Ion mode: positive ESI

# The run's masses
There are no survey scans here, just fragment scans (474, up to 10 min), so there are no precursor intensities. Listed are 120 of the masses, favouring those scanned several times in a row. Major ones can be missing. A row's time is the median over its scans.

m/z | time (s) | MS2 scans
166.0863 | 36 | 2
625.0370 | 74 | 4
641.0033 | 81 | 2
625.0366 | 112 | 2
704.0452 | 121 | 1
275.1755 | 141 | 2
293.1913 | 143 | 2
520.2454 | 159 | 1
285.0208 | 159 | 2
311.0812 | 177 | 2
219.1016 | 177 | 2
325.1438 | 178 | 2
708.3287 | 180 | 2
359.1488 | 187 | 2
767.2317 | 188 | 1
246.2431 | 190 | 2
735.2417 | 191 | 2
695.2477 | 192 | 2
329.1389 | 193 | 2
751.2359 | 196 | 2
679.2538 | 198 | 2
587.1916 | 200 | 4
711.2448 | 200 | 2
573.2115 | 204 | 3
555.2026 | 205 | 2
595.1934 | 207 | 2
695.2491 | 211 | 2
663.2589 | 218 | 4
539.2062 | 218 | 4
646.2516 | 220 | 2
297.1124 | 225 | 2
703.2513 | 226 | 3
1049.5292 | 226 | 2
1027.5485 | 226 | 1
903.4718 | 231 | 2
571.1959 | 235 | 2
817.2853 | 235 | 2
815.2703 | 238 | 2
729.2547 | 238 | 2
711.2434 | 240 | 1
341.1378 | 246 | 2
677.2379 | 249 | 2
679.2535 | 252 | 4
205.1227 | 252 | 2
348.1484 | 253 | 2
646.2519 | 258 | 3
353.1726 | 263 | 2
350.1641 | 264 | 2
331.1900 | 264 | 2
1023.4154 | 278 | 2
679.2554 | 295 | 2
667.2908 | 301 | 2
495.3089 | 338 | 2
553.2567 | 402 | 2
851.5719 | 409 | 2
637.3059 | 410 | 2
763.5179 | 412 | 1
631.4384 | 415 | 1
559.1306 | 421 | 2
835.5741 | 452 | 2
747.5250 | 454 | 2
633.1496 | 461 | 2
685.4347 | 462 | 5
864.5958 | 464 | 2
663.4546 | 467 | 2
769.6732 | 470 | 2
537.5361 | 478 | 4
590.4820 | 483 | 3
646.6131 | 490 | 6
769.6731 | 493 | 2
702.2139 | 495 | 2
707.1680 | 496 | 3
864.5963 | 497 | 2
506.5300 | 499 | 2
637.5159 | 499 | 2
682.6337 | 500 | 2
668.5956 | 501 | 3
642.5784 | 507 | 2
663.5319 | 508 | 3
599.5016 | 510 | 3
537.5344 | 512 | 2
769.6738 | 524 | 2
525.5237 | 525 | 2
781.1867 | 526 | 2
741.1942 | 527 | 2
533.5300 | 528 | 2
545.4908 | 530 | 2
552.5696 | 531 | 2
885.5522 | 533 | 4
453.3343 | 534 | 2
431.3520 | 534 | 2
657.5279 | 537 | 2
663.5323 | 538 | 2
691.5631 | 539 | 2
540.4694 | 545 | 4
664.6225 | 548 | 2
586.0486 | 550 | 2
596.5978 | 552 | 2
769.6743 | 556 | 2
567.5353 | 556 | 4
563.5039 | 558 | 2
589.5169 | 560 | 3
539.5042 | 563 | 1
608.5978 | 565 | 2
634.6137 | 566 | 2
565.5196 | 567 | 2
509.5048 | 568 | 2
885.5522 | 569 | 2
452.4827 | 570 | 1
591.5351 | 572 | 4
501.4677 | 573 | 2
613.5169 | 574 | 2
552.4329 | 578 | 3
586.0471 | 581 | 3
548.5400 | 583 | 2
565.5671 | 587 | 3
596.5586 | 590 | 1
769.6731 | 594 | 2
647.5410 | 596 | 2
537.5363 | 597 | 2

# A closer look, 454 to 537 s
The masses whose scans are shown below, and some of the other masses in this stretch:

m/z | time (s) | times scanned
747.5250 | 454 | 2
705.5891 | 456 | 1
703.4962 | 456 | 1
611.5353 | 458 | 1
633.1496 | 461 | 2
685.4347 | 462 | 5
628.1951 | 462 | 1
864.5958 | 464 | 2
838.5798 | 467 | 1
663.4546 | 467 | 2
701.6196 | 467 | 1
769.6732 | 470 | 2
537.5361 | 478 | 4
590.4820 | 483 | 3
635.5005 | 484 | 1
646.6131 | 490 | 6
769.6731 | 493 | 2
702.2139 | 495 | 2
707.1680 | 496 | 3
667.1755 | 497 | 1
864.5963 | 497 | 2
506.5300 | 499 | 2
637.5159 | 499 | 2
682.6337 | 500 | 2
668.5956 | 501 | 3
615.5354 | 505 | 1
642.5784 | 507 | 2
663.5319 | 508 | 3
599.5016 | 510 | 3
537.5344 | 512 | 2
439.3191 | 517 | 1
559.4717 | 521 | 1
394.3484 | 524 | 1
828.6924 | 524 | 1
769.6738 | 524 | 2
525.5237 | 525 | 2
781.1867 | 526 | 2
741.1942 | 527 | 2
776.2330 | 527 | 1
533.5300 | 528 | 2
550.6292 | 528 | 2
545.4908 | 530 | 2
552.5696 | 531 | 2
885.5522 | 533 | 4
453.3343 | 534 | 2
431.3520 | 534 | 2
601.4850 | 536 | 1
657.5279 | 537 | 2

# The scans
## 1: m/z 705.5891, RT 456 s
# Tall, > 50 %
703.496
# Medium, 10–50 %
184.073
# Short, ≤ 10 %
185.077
Best ion formula, uncertain: C39H82N2O6P+. Much of the strong signal is not assigned to this ion.

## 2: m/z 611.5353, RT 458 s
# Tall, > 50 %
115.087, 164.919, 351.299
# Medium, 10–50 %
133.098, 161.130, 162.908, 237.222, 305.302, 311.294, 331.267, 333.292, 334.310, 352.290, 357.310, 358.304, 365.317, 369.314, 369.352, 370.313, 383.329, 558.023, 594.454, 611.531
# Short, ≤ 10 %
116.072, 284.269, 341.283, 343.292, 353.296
Tentatively CCCCCCCCCCCCCCCCC(=O)OC(CCCCCC)CCCCCCC(=O)NC(CCCN)C(=O)O or a related isomer (C36H70N2O5, [M+H]+).

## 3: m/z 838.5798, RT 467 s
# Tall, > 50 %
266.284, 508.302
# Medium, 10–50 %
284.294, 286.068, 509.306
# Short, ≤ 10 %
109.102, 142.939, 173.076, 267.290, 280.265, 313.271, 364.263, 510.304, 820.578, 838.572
Best ion formula, uncertain: C43H85NO12P+. Confidence 0.61.
Assigned peaks: 109.102 = C8H13+; 266.284 = C18H36N+; 284.294 = C18H38NO+; 286.068 = C8H17NO8P+; 364.263 = C25H34NO+; 508.302 = C24H47NO8P+; 838.572 = C43H85NO12P+ (precursor)

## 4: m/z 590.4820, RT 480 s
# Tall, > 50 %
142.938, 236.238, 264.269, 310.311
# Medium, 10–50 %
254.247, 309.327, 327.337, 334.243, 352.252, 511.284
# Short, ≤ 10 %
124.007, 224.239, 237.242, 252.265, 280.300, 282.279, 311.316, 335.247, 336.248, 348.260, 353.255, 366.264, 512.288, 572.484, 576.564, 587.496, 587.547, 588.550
Likely formula C33H67NO5S ([M+H]+, ion C33H68NO5S+). Confidence 0.91. Likely class: Fatty Acyls.
Assigned peaks: 124.007 = C2H6NO3S+; 236.238 = C16H30N+; 254.247 = C16H32NO+; 264.269 = C18H34N+; 282.279 = C18H36NO+; 310.311 = C20H40NO+; 352.252 = C17H38NO4S+

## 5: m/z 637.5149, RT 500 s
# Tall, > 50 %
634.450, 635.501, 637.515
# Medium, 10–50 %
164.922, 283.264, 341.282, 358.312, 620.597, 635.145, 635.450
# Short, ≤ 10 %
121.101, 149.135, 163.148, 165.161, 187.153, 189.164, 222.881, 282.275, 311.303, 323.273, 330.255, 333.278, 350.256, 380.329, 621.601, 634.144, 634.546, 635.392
Small ions: 163.148 C12H19+, 121.101 C9H13+. Formula: undetermined. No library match.

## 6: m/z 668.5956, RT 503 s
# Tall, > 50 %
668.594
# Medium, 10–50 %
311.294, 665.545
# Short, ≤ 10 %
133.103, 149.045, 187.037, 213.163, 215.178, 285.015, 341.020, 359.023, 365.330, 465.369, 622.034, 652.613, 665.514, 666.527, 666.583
The ion is C42H79NNaO3+. This ion alone may not settle the call.

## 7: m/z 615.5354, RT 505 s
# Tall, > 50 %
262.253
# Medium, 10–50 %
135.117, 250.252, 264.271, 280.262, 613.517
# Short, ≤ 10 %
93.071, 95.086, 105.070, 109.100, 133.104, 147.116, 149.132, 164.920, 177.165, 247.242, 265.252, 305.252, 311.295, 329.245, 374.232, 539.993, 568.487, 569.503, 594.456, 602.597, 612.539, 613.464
Best ion formula, uncertain: C40H71O4+. Much of the strong signal is not assigned to this ion.

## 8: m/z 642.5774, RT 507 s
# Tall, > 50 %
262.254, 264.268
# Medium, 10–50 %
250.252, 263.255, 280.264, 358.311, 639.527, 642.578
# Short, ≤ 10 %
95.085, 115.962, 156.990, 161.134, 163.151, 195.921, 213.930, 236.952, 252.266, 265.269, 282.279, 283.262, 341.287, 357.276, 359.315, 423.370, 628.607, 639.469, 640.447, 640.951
Candidate ion formulas, none certain: C37H76N3O5+ 0.08. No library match.

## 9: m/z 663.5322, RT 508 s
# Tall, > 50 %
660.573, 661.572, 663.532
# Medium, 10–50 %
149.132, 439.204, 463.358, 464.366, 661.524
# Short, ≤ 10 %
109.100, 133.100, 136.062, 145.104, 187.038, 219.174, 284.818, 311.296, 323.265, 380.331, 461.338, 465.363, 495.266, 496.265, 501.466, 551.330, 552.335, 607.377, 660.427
Small ions: 149.132 C11H17+, 136.062 C5H6N5+, 133.100 C10H13+. Formula: undetermined. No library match.

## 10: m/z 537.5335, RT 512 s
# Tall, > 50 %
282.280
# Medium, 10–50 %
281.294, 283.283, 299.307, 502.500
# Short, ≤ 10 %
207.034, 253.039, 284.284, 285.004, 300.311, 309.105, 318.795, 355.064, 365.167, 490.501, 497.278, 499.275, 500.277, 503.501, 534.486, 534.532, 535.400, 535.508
Tentatively N-[2-(hexadecanoylamino)ethyl]hexadecanamide, CCCCCCCCCCCCCCCC(=O)NCCNC(=O)CCCCCCCCCCCCCCC or a related isomer (C34H68N2O2, [M+H]+). Confidence 0.67. Likely class: Fatty Acyls. A better scan would help confirm this.
Assigned peaks: 281.294 = C18H37N2+; 282.280 = C18H36NO+; 299.307 = C18H39N2O+

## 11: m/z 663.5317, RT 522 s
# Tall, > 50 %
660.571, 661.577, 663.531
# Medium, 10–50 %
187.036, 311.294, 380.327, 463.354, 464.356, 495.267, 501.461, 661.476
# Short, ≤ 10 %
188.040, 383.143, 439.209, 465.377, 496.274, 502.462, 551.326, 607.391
Best ion formula, uncertain: C42H72NaO4+. This ion alone may not settle the call.

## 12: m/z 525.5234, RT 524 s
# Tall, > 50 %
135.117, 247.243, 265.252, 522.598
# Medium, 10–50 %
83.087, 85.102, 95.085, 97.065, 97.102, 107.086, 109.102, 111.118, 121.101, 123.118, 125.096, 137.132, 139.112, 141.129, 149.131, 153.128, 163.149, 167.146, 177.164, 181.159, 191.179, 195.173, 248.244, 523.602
Small ions: 163.149 C12H19+, 139.112 C9H15O+, 137.132 C10H17+, 135.117 C10H15+, 125.096 C8H13O+, 121.101 C9H13+, 109.102 C8H13+, 97.065 C6H9O+, 95.085 C7H11+. Formula: undetermined. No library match.

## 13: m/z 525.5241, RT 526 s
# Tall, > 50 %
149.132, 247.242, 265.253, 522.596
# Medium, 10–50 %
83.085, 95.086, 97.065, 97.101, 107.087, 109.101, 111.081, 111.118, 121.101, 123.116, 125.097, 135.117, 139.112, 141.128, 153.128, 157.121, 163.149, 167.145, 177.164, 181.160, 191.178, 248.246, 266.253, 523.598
Small ions: 153.128 C10H17O+, 149.132 C11H17+, 139.112 C9H15O+, 135.117 C10H15+, 125.097 C8H13O+, 121.101 C9H13+, 111.081 C7H11O+, 109.101 C8H13+, 97.101 C7H13+, 97.065 C6H9O+, 83.085 C6H11+. Formula: undetermined. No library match.

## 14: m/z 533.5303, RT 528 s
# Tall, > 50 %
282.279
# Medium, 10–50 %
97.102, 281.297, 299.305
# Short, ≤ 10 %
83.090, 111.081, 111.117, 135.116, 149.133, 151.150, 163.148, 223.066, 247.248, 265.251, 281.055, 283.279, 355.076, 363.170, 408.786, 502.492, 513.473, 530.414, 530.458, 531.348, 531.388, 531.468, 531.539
Likely formula C36H68O2 ([M+H]+, ion C36H69O2+). Much of the strong signal is not assigned to this ion.

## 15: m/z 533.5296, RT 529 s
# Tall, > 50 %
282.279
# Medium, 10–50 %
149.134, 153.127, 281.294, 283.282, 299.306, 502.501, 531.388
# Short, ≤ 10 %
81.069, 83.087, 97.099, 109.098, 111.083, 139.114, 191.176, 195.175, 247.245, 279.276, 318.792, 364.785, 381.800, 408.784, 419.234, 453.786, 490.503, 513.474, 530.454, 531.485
Best ion formula, uncertain: C36H69O2+. A better scan would help confirm this. Much of the strong signal is not assigned to this ion.

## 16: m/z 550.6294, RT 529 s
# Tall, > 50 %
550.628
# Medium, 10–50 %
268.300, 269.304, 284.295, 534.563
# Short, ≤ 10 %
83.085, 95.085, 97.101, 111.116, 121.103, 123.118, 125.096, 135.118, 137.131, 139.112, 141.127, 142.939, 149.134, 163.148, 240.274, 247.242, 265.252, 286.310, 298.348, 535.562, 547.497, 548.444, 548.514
Best ion formula, uncertain: C38H80N+.

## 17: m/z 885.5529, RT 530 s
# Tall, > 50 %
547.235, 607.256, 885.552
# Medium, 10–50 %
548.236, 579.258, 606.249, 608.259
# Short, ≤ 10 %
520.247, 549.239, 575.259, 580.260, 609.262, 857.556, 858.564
Likely formula C55H72N4O6 ([M+H]+, ion C55H73N4O6+). Confidence 0.90. Likely class: Tetrapyrroles and derivatives.
Assigned peaks: 547.235 = C33H31N4O4+; 579.258 = C34H35N4O5+; 606.249 = C35H34N4O6+•; 607.256 = C35H35N4O6+; 857.556 = C54H73N4O5+; 885.552 = C55H73N4O6+ (precursor)

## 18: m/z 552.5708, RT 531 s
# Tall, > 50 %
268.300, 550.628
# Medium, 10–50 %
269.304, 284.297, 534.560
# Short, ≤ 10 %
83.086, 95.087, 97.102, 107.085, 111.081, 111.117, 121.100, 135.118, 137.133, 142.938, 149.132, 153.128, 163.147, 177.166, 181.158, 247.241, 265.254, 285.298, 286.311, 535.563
Likely formula C36H73NO2 ([M+H]+, ion C36H74NO2+).

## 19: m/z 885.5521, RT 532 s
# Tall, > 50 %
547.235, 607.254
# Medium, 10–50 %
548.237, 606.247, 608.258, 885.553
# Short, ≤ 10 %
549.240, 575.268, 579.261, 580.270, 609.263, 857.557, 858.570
Likely formula C55H72N4O6 ([M+H]+, ion C55H73N4O6+). Confidence 0.90. Likely class: Tetrapyrroles and derivatives.
Assigned peaks: 547.235 = C33H31N4O4+; 579.261 = C34H35N4O5+; 606.247 = C35H34N4O6+•; 607.254 = C35H35N4O6+; 857.557 = C54H73N4O5+; 885.553 = C55H73N4O6+ (precursor)

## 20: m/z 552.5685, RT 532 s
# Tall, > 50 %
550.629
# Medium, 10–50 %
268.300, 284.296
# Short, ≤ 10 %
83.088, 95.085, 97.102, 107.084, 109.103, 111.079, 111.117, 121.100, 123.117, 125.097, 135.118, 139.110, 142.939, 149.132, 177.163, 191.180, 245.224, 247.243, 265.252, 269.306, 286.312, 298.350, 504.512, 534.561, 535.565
Likely formula C36H73NO2 ([M+H]+, ion C36H74NO2+).

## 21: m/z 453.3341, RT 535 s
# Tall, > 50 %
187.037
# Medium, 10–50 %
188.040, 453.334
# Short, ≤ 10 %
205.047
Best ion formula, uncertain: C28H46NaO3+. Confidence 0.58.
Assigned peaks: 187.037 = C9H8NaO3+; 453.334 = C28H46NaO3+ (precursor)
Structure candidates for C28H46O3 [M+Na]+, most likely first: 11% Cc1c(O)cc2c(c1C=O)OC(C)(CCCC(C)CCCC(C)CCCC(C)C)CC2; 10% Cc1cc(O)c(C=O)c2c1OC(C)(CCCC(C)CCCC(C)CCCC(C)C)CC2; 6% CC(=O)c1c(O)ccc2c1OC(C)(CCCC(C)CCCC(C)CCCC(C)C)CC2; 4% CC(=O)c1cc2c(cc1O)OC(C)(CCCC(C)CCCC(C)CCCC(C)C)CC2; 69% none of these

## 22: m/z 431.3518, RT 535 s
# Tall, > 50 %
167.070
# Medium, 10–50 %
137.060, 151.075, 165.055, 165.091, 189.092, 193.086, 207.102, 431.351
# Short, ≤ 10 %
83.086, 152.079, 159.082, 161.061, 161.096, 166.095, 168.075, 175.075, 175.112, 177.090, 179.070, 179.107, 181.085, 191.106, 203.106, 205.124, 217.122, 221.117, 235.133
Best ion formula, uncertain: C28H47O3+. Confidence 0.72.
Assigned peaks: 137.060 = C8H9O2+; 151.075 = C9H11O2+; 161.096 = C11H13O+; 165.055 = C9H9O3+; 165.091 = C10H13O2+; 167.070 = C9H11O3+; 175.075 = C11H11O2+; 175.112 = C12H15O+; 177.090 = C11H13O2+; 179.070 = C10H11O3+; 179.107 = C11H15O2+; 189.092 = C12H13O2+; 191.106 = C12H15O2+; 193.086 = C11H13O3+; 203.106 = C13H15O2+; 207.102 = C12H15O3+; 217.122 = C14H17O2+; 221.117 = C13H17O3+; 235.133 = C14H19O3+; 431.351 = C28H47O3+ (precursor)

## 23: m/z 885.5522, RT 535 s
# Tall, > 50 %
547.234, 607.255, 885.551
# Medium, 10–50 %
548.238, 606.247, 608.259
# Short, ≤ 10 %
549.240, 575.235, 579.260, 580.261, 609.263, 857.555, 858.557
Likely formula C55H72N4O6 ([M+H]+, ion C55H73N4O6+). Confidence 0.90. Likely class: Tetrapyrroles and derivatives.
Assigned peaks: 547.234 = C33H31N4O4+; 579.260 = C34H35N4O5+; 606.247 = C35H34N4O6+•; 607.255 = C35H35N4O6+; 857.555 = C54H73N4O5+; 885.551 = C55H73N4O6+ (precursor)

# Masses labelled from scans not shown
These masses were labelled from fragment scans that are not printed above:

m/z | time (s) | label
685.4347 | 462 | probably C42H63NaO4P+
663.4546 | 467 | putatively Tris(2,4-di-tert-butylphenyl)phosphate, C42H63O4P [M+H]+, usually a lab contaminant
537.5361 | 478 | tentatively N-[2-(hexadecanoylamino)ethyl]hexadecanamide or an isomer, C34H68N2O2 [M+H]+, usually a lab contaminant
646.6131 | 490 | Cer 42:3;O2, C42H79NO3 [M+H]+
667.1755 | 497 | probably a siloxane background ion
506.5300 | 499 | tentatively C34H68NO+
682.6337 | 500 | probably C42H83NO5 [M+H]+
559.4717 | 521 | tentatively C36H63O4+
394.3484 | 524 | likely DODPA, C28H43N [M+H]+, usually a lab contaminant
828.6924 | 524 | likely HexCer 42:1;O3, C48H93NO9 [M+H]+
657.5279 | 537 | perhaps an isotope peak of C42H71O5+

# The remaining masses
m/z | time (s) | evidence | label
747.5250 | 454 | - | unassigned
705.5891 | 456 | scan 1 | tentatively C39H82N2O6P+ (the spectrum may be mixed)
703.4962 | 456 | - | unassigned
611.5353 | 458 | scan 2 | tentatively CCCCCCCCCCCCCCCCC(=O)OC(CCCCCC)CCCCCCC(=O)NC(CCCN)C(=O)O or an isomer, C36H70N2O5 [M+H]+
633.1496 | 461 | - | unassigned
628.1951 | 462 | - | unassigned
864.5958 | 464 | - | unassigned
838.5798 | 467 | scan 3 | tentatively C43H85NO12P+
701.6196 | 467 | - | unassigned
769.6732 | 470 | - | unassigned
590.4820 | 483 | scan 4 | probably C33H67NO5S [M+H]+
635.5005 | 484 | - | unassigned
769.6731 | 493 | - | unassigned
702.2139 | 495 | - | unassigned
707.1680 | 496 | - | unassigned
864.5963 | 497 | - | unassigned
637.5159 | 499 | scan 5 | unassigned
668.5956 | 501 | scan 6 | probably C42H79NNaO3+
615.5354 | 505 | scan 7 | tentatively C40H71O4+ (the spectrum may be mixed)
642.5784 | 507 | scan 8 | unassigned
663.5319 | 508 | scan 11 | tentatively C42H72NaO4+
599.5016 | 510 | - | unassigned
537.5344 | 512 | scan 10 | tentatively N-[2-(hexadecanoylamino)ethyl]hexadecanamide or an isomer, C34H68N2O2 [M+H]+, usually a lab contaminant
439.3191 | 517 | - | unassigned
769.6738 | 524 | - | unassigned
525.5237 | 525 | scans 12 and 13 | unassigned
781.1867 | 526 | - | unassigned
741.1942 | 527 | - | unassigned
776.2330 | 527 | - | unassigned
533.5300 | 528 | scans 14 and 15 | probably C36H68O2 [M+H]+ (the spectrum may be mixed)
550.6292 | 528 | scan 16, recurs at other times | tentatively C38H80N+ (perhaps background, or a peak's tail)
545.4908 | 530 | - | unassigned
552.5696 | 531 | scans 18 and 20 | probably C36H73NO2 [M+H]+
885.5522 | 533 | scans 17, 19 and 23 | probably C55H72N4O6 [M+H]+
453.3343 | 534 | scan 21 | tentatively C28H46NaO3+
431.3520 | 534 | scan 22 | tentatively C28H47O3+
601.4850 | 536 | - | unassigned